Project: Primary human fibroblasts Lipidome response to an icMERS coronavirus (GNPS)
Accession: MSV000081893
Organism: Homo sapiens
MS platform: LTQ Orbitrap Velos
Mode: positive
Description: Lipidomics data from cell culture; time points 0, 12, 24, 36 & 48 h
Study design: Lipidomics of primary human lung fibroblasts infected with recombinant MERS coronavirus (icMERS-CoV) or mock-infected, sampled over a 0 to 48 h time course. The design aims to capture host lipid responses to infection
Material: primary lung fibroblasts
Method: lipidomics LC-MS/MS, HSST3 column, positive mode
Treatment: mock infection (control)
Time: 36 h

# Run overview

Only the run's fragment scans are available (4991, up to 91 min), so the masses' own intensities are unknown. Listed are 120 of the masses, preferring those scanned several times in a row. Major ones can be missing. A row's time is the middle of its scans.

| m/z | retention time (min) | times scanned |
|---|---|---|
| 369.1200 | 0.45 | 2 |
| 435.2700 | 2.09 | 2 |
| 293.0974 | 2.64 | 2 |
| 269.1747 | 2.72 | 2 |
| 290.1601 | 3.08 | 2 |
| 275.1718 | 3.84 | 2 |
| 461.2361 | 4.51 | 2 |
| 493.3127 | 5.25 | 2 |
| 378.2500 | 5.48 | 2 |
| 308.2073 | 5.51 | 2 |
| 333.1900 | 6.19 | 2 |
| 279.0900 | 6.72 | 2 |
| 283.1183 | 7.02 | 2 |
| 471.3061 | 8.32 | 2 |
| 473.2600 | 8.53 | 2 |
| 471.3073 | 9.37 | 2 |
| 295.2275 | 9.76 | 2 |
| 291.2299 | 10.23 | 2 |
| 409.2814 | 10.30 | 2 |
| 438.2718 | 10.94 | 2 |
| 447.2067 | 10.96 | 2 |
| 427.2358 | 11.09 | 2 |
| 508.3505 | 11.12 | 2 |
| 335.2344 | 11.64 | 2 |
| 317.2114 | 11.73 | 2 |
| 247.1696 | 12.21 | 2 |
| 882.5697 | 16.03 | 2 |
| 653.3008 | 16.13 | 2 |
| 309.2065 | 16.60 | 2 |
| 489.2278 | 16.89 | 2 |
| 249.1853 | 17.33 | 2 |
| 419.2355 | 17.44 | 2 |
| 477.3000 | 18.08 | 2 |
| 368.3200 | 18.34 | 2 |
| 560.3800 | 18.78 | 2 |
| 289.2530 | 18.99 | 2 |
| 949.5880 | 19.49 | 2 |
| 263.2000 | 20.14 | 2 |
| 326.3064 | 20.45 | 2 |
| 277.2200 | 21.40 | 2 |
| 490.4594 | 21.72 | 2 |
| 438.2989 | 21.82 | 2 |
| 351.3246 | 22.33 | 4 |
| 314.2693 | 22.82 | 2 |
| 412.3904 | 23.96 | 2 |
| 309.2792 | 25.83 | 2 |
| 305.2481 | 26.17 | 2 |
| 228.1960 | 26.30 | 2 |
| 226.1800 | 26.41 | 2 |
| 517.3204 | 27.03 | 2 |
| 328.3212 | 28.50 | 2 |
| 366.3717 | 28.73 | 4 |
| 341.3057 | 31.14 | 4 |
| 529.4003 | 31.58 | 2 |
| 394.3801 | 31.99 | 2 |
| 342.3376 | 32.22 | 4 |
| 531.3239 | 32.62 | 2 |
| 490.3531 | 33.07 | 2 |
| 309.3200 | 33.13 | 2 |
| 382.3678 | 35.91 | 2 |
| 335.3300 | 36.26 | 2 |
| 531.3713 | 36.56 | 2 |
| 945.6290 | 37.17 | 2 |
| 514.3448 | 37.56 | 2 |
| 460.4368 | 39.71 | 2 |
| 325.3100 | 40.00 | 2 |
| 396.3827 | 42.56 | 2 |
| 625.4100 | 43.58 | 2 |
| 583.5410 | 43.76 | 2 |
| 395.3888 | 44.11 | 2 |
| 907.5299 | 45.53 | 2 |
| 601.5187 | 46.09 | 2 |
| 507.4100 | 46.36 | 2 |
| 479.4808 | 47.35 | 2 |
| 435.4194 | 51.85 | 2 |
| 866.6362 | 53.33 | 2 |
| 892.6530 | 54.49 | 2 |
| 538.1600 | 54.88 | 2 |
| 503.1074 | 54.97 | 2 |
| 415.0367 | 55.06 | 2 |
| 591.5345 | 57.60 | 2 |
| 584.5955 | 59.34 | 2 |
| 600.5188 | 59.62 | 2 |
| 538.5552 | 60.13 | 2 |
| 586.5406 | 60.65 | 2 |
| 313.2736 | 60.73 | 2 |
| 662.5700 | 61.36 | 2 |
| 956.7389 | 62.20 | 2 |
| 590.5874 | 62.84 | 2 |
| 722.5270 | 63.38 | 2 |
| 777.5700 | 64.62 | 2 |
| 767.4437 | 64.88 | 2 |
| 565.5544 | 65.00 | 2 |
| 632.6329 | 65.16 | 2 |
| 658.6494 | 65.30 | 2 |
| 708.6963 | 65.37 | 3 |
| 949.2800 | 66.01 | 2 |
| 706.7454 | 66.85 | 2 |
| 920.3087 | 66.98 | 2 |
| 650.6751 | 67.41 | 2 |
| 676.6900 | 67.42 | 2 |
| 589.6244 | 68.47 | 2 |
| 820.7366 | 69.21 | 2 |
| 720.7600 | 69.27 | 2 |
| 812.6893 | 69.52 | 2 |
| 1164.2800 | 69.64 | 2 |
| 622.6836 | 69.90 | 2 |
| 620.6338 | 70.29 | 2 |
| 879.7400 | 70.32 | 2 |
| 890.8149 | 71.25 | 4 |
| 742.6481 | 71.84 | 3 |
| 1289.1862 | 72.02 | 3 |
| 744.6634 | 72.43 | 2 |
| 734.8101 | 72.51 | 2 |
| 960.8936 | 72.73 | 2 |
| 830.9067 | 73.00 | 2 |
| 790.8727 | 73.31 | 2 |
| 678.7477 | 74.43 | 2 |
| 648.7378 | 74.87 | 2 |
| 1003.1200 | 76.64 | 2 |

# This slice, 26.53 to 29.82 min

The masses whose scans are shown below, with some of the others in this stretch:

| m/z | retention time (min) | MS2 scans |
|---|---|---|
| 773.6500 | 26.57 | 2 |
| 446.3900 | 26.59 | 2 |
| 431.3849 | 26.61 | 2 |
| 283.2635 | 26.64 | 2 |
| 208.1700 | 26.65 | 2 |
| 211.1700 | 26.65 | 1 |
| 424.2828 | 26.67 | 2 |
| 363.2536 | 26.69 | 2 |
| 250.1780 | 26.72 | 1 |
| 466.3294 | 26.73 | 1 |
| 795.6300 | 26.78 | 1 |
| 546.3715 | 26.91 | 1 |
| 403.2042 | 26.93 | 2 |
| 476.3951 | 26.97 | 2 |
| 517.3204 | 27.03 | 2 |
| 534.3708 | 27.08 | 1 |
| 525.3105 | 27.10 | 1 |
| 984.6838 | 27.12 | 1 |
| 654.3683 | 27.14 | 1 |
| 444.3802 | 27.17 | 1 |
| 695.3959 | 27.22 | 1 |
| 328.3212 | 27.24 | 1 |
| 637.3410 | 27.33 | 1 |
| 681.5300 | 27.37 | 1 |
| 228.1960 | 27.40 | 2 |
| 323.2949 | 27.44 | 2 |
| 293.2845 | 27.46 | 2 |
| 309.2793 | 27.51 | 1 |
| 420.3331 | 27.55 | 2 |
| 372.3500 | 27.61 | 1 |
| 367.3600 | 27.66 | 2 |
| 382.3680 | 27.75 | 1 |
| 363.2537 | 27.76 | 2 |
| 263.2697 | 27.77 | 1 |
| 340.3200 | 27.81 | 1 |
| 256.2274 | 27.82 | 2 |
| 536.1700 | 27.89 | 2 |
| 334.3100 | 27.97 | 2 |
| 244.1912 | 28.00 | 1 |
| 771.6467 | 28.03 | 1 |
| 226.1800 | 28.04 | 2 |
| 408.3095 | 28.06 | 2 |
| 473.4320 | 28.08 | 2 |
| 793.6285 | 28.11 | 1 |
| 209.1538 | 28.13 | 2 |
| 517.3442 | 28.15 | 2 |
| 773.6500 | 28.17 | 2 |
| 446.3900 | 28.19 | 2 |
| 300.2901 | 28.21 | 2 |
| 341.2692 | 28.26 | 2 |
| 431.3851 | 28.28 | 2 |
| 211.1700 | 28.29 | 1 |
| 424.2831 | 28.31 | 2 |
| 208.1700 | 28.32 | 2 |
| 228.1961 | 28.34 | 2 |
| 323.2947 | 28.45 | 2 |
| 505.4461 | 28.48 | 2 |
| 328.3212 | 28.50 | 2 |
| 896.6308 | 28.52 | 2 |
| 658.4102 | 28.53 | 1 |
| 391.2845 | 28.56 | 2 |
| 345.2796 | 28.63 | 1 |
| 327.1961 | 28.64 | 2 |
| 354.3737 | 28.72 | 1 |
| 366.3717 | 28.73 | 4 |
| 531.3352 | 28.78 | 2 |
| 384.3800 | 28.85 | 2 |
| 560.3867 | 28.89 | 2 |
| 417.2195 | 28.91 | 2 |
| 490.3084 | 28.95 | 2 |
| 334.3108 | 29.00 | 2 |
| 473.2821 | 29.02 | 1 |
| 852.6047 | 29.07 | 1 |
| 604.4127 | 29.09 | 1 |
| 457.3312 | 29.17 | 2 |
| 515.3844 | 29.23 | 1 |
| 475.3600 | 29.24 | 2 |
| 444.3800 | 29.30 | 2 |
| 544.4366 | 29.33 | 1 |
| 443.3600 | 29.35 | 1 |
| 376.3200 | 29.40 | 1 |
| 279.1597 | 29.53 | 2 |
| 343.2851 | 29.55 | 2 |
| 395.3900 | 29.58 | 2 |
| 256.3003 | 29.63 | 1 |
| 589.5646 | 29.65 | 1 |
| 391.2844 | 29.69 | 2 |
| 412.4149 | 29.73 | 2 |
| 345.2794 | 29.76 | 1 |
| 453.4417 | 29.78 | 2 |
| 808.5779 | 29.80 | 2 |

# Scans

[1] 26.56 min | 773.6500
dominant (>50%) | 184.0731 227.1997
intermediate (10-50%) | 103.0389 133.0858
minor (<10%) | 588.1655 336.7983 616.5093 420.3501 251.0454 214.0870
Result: Fragments are those of a sphingomyelin. Mass fits SM 39:1;O2, C44H89N2O6P, as [M+H]+.
Fragment ions:
- m/z 103.0389 C4H7O3+
- m/z 184.0731 C5H15NO4P+
- m/z 214.0870 C13H12NO2+
- m/z 227.1997 C14H27O2+
- m/z 616.5093 C35H71NO5P+

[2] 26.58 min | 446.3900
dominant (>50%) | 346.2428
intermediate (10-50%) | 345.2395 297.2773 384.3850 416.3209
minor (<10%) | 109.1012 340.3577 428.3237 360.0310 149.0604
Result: Small ions: 109.1012 C8H13+. No formula scored well. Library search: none.

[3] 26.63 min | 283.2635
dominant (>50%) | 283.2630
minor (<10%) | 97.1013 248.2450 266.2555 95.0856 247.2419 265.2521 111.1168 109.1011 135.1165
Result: Likely formula C18H34O2 ([M+H]+, ion C18H35O2+). Confidence 0.76.
Fragment ions:
- m/z 95.0856 C7H11+
- m/z 97.1013 C7H13+
- m/z 109.1011 C8H13+
- m/z 111.1168 C8H15+
- m/z 135.1165 C10H15+
- m/z 247.2419 C18H31+ (loss of 2 H2O)
- m/z 265.2521 C18H33O+ (loss of H2O)
- m/z 283.2630 precursor

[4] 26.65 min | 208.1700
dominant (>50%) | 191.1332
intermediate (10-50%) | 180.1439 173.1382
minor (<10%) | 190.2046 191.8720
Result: The ion is C13H22NO+. A better scan would help confirm this. Some main peaks are unassigned, so the spectrum may be mixed.

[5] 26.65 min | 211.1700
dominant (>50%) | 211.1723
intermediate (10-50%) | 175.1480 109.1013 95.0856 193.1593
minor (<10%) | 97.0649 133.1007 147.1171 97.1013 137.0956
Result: Level 3: related to the [M+H-H2O]+ ion of 3-hydroxylauric acid, CCCCCCCCCC(O)CC(=O)O, with +C (+12.0000 Da). That gives C13H23O2+. The scaffold is a hypothesis.
Fragment ions:
- m/z 95.0856 C7H11+
- m/z 97.0649 C6H9O+
- m/z 97.1013 C7H13+
- m/z 109.1013 C8H13+
- m/z 133.1007 C10H13+
- m/z 137.0956 C9H13O+ (loss of C4H10O)
- m/z 147.1171 C11H15+
- m/z 175.1480 C13H19+ (loss of 2 H2O)
- m/z 193.1593 C13H21O+ (loss of H2O)

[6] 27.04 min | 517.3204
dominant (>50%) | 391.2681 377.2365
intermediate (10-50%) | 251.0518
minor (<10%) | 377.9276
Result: Candidate ion formulas, none certain: C27H49O7S+, score 0.32. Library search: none.

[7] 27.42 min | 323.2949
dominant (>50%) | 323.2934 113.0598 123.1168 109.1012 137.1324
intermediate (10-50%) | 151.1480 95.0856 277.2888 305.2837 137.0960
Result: Likely formula C21H38O2 ([M+H]+, ion C21H39O2+). Confidence 0.81.
Fragment ions:
- m/z 95.0856 C7H11+
- m/z 109.1012 C8H13+
- m/z 113.0598 C6H9O2+
- m/z 123.1168 C9H15+
- m/z 137.0960 C9H13O+
- m/z 137.1324 C10H17+
- m/z 151.1480 C11H19+
- m/z 277.2888 C20H37+ (loss of CH2O2)
- m/z 305.2837 C21H37O+ (loss of H2O)
- m/z 323.2934 precursor

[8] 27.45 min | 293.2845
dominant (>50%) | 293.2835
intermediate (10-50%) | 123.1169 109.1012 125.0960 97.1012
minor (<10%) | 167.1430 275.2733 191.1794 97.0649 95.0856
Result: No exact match. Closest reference: Lactobacillic acid, CCCCCCC1CC1CCCCCCCCCC(=O)O ([M+H-H2O]+ 279.2682), shifted by +14.0157 (+CH2). That gives C20H37O+. Reads as one more CH2 (methylated form or homolog). Treat the relationship as a lead only.
Fragment ions:
- m/z 95.0856 C7H11+
- m/z 97.0649 C6H9O+
- m/z 97.1012 C7H13+
- m/z 109.1012 C8H13+
- m/z 123.1169 C9H15+
- m/z 125.0960 C8H13O+
- m/z 167.1430 C11H19O+
- m/z 191.1794 C14H23+
- m/z 275.2733 C20H35+ (loss of H2O)
- m/z 293.2835 precursor

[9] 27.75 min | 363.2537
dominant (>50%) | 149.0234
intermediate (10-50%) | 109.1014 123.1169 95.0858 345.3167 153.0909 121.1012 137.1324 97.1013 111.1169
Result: Likely formula C22H34O4 ([M+H]+, ion C22H35O4+). Confidence 0.92. Likely class: Benzene and substituted derivatives.
Fragment ions:
- m/z 95.0858 C7H11+
- m/z 97.1013 C7H13+
- m/z 109.1014 C8H13+
- m/z 111.1169 C8H15+
- m/z 121.1012 C9H13+
- m/z 123.1169 C9H15+
- m/z 137.1324 C10H17+
- m/z 149.0234 C8H5O3+
- m/z 153.0909 C9H13O2+

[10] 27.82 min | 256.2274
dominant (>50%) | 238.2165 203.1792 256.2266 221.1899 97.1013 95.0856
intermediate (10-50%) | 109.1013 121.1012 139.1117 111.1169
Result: The ion is C15H30NO2+. Confidence 0.99.
Fragment ions:
- m/z 95.0856 C7H11+
- m/z 97.1013 C7H13+
- m/z 109.1013 C8H13+
- m/z 111.1169 C8H15+
- m/z 121.1012 C9H13+
- m/z 139.1117 C9H15O+
- m/z 203.1792 C15H23+ (loss of 2 H2O + NH3)
- m/z 221.1899 C15H25O+ (loss of H2O + NH3)
- m/z 238.2165 C15H28NO+ (loss of H2O)
- m/z 256.2266 precursor

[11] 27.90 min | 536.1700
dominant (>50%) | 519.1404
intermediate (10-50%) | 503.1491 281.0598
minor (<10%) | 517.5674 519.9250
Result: Candidate ion formulas, none certain: C24H30N3O9S+, score 0.33; C32H26NO7+, score 0.20; C18H31N3NaO14+, score 0.17. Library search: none.

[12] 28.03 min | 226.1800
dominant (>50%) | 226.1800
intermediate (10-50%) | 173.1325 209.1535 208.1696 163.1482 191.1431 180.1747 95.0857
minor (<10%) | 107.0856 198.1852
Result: The ion is C13H24NO2+. Confidence 1.00.
Fragment ions:
- m/z 95.0857 C7H11+
- m/z 107.0856 C8H11+
- m/z 163.1482 C12H19+ (loss of CH5NO2)
- m/z 173.1325 C13H17+ (loss of 2 H2O + NH3)
- m/z 180.1747 C12H22N+ (loss of CH2O2)
- m/z 191.1431 C13H19O+ (loss of H2O + NH3)
- m/z 198.1852 C12H24NO+ (loss of CO)
- m/z 208.1696 C13H22NO+ (loss of H2O)
- m/z 209.1535 C13H21O2+ (loss of NH3)
- m/z 226.1800 precursor

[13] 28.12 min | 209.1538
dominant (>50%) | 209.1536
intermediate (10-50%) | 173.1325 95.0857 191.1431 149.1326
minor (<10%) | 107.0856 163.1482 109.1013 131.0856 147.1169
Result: The ion is C13H21O2+. Confidence 1.00.
Fragment ions:
- m/z 95.0857 C7H11+
- m/z 107.0856 C8H11+
- m/z 109.1013 C8H13+
- m/z 131.0856 C10H11+
- m/z 147.1169 C11H15+ (loss of C2H6O2)
- m/z 149.1326 C11H17+ (loss of C2H4O2)
- m/z 163.1482 C12H19+ (loss of CH2O2)
- m/z 173.1325 C13H17+ (loss of 2 H2O)
- m/z 191.1431 C13H19O+ (loss of H2O)
- m/z 209.1536 precursor

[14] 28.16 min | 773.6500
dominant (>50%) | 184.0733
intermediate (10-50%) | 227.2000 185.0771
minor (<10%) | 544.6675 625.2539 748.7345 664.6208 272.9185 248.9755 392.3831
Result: Lipid: SM 39:1;O2 (C44H89N2O6P, [M+H]+). Only the total of carbons and double bonds is known.
Fragment ions:
- m/z 184.0733 C5H15NO4P+
- m/z 227.2000 C14H27O2+

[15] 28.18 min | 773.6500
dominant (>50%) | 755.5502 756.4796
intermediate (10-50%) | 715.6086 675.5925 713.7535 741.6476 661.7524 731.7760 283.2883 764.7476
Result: The ion is C44H90N2O6P+. A better scan would help confirm this.

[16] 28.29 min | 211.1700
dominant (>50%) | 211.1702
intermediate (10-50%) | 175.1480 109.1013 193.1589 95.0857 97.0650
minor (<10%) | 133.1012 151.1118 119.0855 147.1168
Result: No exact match. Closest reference: 3-hydroxylauric acid, CCCCCCCCCC(O)CC(=O)O ([M+H-H2O]+ 199.1693), shifted by +12.0000 (+C). That gives C13H23O2+. The link is tentative.
Fragment ions:
- m/z 95.0857 C7H11+
- m/z 97.0650 C6H9O+
- m/z 109.1013 C8H13+
- m/z 133.1012 C10H13+
- m/z 147.1168 C11H15+
- m/z 151.1118 C10H15O+ (loss of C3H8O)
- m/z 175.1480 C13H19+ (loss of 2 H2O)
- m/z 193.1589 C13H21O+ (loss of H2O)
- m/z 211.1702 precursor

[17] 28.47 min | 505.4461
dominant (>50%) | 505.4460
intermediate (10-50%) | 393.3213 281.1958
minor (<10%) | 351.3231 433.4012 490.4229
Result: Candidate ion formulas, none certain: C29H61O6+, score 0.48. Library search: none.

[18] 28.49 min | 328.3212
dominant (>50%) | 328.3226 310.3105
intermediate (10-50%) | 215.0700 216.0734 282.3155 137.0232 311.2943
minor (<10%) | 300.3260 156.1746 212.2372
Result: Likely formula C20H41NO2 ([M+H]+, ion C20H42NO2+). Confidence 0.93.
Fragment ions:
- m/z 156.1746 C10H22N+
- m/z 212.2372 C14H30N+
- m/z 282.3155 C19H40N+ (loss of CH2O2)
- m/z 300.3260 C19H42NO+ (loss of CO)
- m/z 310.3105 C20H40NO+ (loss of H2O)
- m/z 311.2943 C20H39O2+ (loss of NH3)
- m/z 328.3226 precursor

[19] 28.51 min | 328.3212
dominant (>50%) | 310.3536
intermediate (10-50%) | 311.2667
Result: The ion is C20H42NO2+. Some main peaks are unassigned, so the spectrum may be mixed.

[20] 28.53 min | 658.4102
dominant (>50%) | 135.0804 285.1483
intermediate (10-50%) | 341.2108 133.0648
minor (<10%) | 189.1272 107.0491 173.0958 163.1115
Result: Likely formula C41H52O6 ([M+NH4]+, ion C41H56NO6+). Confidence 0.87. Likely class: Benzene and substituted derivatives.
Fragment ions:
- m/z 107.0491 C7H7O+
- m/z 133.0648 C9H9O+
- m/z 135.0804 C9H11O+
- m/z 189.1272 C13H17O+
- m/z 285.1483 C18H21O3+
- m/z 341.2108 C22H29O3+
Possible structures for C41H52O6 [M+NH4]+ (probability):
- CC(C)(C)c1ccc(OCC(O)COc2ccc(C(C)(C)c3ccc(OCC(O)COc4ccc(C(C)(C)C)cc4)cc3)cc2)cc1 (in silico), p=22%
- none of these, p=78%

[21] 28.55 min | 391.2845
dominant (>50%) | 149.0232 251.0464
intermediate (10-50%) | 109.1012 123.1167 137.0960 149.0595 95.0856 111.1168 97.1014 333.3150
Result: Tentative composition C24H39O4+. Confidence 0.86.
Fragment ions:
- m/z 95.0856 C7H11+
- m/z 97.1014 C7H13+
- m/z 109.1012 C8H13+
- m/z 111.1168 C8H15+
- m/z 123.1167 C9H15+
- m/z 137.0960 C9H13O+
- m/z 149.0232 C8H5O3+
- m/z 149.0595 C9H9O2+

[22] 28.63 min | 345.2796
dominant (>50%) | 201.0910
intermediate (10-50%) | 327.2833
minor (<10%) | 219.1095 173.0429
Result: Tentative composition C23H37O2+. A better scan would help confirm this. Some main peaks are unassigned, so the spectrum may be mixed.

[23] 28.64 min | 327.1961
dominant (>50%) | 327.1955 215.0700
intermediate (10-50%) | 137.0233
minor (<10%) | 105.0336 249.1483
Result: Octabenzone, CCCCCCCCOc1ccc(C(=O)c2ccccc2)c(O)c1 or a close isomer (C21H26O3, [M+H]+). Confidence 0.95.
Fragment ions:
- m/z 105.0336 C7H5O+
- m/z 137.0233 C7H5O3+
- m/z 215.0700 C13H11O3+
- m/z 249.1483 C15H21O3+ (loss of C6H6)
- m/z 327.1955 precursor
Possible structures for C21H26O3 [M+H]+ (probability):
- Octabenzone, CCCCCCCCOc1ccc(C(=O)c2ccccc2)c(O)c1, p=47%
- none of these, p=53%

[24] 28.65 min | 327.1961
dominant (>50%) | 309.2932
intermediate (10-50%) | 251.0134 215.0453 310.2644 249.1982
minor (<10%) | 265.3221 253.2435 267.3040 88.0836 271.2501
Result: The ion is C21H27O3+. A better scan would help confirm this.

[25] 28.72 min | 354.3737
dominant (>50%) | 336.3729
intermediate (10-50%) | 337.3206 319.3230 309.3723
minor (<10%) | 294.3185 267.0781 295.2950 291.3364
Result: Tentative composition C23H48NO+. A better scan would help confirm this. Some main peaks are unassigned, so the spectrum may be mixed.

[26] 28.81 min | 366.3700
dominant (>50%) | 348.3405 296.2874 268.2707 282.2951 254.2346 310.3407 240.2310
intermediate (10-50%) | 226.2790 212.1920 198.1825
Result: The ion is C24H48NO+. A better scan would help confirm this. Some main peaks are unassigned, so the spectrum may be mixed.

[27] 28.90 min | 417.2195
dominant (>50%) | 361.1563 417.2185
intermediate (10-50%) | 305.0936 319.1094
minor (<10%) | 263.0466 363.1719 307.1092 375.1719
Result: Neutral losses: C4H8 to 361.1563. Candidate ion formulas, none certain: C24H34O4P+, score 0.21. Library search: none.

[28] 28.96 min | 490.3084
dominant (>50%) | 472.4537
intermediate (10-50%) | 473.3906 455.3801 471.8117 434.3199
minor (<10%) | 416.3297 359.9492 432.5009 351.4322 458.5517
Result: Tentative composition C28H45NO4P+. This ion alone may not settle the call. Some main peaks are unassigned, so the spectrum may be mixed.

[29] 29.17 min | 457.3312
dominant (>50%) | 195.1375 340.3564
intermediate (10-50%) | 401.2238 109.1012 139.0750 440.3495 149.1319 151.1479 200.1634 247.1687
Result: Tentative composition C29H45O4+. A better scan would help confirm this. Confidence 0.72.
Fragment ions:
- m/z 109.1012 C8H13+
- m/z 139.0750 C8H11O2+
- m/z 149.1319 C11H17+
- m/z 151.1479 C11H19+
- m/z 195.1375 C12H19O2+
- m/z 247.1687 C16H23O2+

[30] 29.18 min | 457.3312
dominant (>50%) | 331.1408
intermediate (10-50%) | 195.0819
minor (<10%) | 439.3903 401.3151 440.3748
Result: Tentative composition C29H45O4+. A better scan would help confirm this. Some main peaks are unassigned, so the spectrum may be mixed.

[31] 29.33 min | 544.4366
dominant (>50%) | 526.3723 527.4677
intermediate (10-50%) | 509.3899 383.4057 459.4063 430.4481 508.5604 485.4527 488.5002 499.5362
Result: Tentative composition C34H58NO4+.

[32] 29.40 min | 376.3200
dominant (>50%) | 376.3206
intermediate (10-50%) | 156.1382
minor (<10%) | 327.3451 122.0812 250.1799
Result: The ion is C24H42NO2+. Confidence 0.99. Likely class: Benzene and substituted derivatives.
Fragment ions:
- m/z 156.1382 C9H18NO+
- m/z 376.3206 precursor

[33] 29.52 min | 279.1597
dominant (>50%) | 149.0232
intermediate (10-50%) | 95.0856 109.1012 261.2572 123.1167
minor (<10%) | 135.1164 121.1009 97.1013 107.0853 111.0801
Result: Likely formula C16H22O4 ([M+H]+, ion C16H23O4+). Confidence 0.98. Likely class: Benzene and substituted derivatives.
Fragment ions:
- m/z 95.0856 C7H11+
- m/z 97.1013 C7H13+
- m/z 107.0853 C8H11+
- m/z 109.1012 C8H13+
- m/z 111.0801 C7H11O+
- m/z 121.1009 C9H13+
- m/z 123.1167 C9H15+
- m/z 135.1164 C10H15+
- m/z 149.0232 C8H5O3+
Possible structures for C16H22O4 [M+H]+ (probability):
- Dibutyl phthalate, CCCCOC(=O)c1ccccc1C(=O)OCCCC, p=15%
- Diisobutyl phthalate, CC(C)COC(=O)c1ccccc1C(=O)OCC(C)C, p=9%
- MEHP, CCCCC(CC)COC(=O)c1ccccc1C(=O)O, p=5%
- none of these, p=71%

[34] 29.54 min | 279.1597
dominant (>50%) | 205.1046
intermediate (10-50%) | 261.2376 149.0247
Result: The ion is C16H23O4+. A better scan would help confirm this. Some main peaks are unassigned, so the spectrum may be mixed.

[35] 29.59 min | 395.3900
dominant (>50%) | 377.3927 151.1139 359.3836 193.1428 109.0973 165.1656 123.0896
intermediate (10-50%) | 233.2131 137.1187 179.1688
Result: The ion is C26H51O2+. A better scan would help confirm this. Some main peaks are unassigned, so the spectrum may be mixed.

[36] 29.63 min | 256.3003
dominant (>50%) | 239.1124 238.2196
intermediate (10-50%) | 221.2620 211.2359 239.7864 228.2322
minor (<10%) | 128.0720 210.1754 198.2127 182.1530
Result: Tentative composition C17H38N+. Some main peaks are unassigned, so the spectrum may be mixed.

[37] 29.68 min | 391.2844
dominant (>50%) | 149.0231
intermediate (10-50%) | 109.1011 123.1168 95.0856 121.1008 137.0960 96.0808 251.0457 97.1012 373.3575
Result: Likely formula C24H38O4 ([M+H]+, ion C24H39O4+). Confidence 0.78.
Fragment ions:
- m/z 95.0856 C7H11+
- m/z 97.1012 C7H13+
- m/z 109.1011 C8H13+
- m/z 121.1008 C9H13+
- m/z 123.1168 C9H15+
- m/z 137.0960 C9H13O+
- m/z 149.0231 C8H5O3+

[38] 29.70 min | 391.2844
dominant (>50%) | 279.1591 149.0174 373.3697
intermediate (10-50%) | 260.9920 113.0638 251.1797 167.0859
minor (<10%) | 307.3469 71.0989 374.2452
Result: Tentative composition C24H39O4+. A better scan would help confirm this.

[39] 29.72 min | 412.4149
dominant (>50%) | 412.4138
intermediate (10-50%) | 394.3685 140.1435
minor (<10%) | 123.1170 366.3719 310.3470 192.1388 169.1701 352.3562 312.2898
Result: Tentative composition C26H54NO2+. A better scan would help confirm this. Confidence 0.89.
Fragment ions:
- m/z 123.1170 C9H15+
- m/z 310.3470 C21H44N+
- m/z 312.2898 C19H38NO2+
- m/z 352.3562 C23H46NO+ (loss of C3H8O)
- m/z 366.3719 C24H48NO+ (loss of C2H6O)
- m/z 412.4138 precursor

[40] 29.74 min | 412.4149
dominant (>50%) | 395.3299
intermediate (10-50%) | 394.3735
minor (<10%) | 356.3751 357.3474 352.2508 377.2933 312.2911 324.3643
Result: Tentative composition C26H54NO2+. Some main peaks are unassigned, so the spectrum may be mixed.

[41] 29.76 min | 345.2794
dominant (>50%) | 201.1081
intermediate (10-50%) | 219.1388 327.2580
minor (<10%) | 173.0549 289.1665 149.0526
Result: The ion is C23H37O2+. A better scan would help confirm this.

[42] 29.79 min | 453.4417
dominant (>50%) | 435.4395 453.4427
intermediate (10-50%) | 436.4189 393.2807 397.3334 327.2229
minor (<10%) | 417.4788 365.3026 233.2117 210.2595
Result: Tentative composition C28H57N2O2+. A better scan would help confirm this. Some main peaks are unassigned, so the spectrum may be mixed.

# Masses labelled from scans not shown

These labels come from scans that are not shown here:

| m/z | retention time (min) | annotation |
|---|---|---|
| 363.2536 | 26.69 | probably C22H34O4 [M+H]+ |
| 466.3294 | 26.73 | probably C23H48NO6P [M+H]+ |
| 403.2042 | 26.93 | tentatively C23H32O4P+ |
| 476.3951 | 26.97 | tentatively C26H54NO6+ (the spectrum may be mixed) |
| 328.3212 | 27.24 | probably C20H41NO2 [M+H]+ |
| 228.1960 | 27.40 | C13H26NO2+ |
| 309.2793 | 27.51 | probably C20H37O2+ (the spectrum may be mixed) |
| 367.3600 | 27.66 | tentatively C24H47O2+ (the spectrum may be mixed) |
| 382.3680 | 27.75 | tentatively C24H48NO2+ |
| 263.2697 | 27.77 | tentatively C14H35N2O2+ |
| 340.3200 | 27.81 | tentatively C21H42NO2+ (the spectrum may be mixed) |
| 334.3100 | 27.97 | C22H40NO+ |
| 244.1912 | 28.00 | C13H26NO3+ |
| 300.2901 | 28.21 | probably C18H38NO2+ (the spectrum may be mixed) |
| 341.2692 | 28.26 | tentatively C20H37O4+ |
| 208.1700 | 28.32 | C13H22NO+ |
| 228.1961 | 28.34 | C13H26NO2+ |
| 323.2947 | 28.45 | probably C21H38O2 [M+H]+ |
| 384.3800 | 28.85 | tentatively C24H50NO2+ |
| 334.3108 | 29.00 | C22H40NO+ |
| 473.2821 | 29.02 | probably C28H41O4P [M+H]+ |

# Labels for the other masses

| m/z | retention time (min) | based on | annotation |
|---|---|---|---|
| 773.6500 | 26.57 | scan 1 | SM 39:1;O2, C44H89N2O6P [M+H]+ |
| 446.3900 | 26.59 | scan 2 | unassigned |
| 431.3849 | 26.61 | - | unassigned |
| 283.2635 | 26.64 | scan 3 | probably C18H34O2 [M+H]+ |
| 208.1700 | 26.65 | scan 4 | probably C13H22NO+ (the spectrum may be mixed) |
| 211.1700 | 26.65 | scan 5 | C13H23O2+ |
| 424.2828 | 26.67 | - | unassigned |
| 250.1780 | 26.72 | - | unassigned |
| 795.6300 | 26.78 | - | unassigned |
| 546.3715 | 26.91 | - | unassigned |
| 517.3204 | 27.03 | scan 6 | unassigned |
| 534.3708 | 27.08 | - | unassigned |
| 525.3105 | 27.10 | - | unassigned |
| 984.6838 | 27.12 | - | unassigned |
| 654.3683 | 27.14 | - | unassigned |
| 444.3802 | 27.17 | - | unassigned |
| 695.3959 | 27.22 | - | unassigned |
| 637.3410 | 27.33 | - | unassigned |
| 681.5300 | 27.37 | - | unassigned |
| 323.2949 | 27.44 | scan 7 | probably C21H38O2 [M+H]+ |
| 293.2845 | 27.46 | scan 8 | C20H37O+ |
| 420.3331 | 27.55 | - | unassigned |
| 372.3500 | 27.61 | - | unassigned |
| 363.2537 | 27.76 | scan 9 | probably C22H34O4 [M+H]+ |
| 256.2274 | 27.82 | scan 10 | C15H30NO2+ |
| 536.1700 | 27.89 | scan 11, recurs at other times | unassigned (perhaps background, or a peak's tail) |
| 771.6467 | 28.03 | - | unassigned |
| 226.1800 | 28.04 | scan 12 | C13H24NO2+ |
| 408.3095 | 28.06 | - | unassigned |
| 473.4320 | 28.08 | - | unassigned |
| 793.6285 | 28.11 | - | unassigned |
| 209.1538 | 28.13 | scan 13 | C13H21O2+ |
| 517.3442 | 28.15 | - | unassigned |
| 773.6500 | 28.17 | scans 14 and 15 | SM 39:1;O2, C44H89N2O6P [M+H]+ |
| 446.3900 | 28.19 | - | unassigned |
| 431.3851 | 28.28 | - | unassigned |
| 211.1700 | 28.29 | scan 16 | C13H23O2+ |
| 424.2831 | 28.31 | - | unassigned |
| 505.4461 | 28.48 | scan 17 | unassigned |
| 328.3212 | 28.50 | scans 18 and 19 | probably C20H41NO2 [M+H]+ |
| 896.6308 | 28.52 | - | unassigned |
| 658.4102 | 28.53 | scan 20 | probably C41H52O6 [M+NH4]+ |
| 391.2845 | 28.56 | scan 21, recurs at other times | tentatively C24H39O4+ (perhaps background, or a peak's tail) |
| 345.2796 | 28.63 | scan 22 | tentatively C23H37O2+ (the spectrum may be mixed) |
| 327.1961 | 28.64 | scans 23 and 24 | Octabenzone or an isomer, C21H26O3 [M+H]+, usually a lab contaminant |
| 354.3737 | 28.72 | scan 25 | tentatively C23H48NO+ (the spectrum may be mixed) |
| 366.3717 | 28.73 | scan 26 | probably C24H48NO+ (the spectrum may be mixed) |
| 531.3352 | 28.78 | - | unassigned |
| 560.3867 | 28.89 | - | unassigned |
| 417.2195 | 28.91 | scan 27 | unassigned |
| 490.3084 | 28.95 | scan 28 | tentatively C28H45NO4P+ (the spectrum may be mixed) |
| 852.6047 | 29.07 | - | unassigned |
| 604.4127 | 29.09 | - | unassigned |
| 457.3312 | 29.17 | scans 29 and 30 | tentatively C29H45O4+ |
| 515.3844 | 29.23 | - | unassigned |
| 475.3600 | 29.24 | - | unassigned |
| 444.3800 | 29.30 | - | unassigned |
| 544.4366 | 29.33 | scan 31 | tentatively C34H58NO4+ |
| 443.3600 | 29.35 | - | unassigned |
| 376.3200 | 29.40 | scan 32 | C24H42NO2+ |
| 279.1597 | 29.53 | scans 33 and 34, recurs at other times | probably C16H22O4 [M+H]+ (perhaps background, or a peak's tail) |
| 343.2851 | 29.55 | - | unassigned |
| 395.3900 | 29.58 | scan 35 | probably C26H51O2+ (the spectrum may be mixed) |
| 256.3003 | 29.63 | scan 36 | tentatively C17H38N+ (the spectrum may be mixed) |
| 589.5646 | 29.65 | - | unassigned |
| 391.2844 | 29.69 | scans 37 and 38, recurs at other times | probably C24H38O4 [M+H]+ (perhaps background, or a peak's tail) |
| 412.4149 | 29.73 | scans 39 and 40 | tentatively C26H54NO2+ |
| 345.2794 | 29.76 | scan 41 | probably C23H37O2+ |
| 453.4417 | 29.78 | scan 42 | tentatively C28H57N2O2+ (the spectrum may be mixed) |
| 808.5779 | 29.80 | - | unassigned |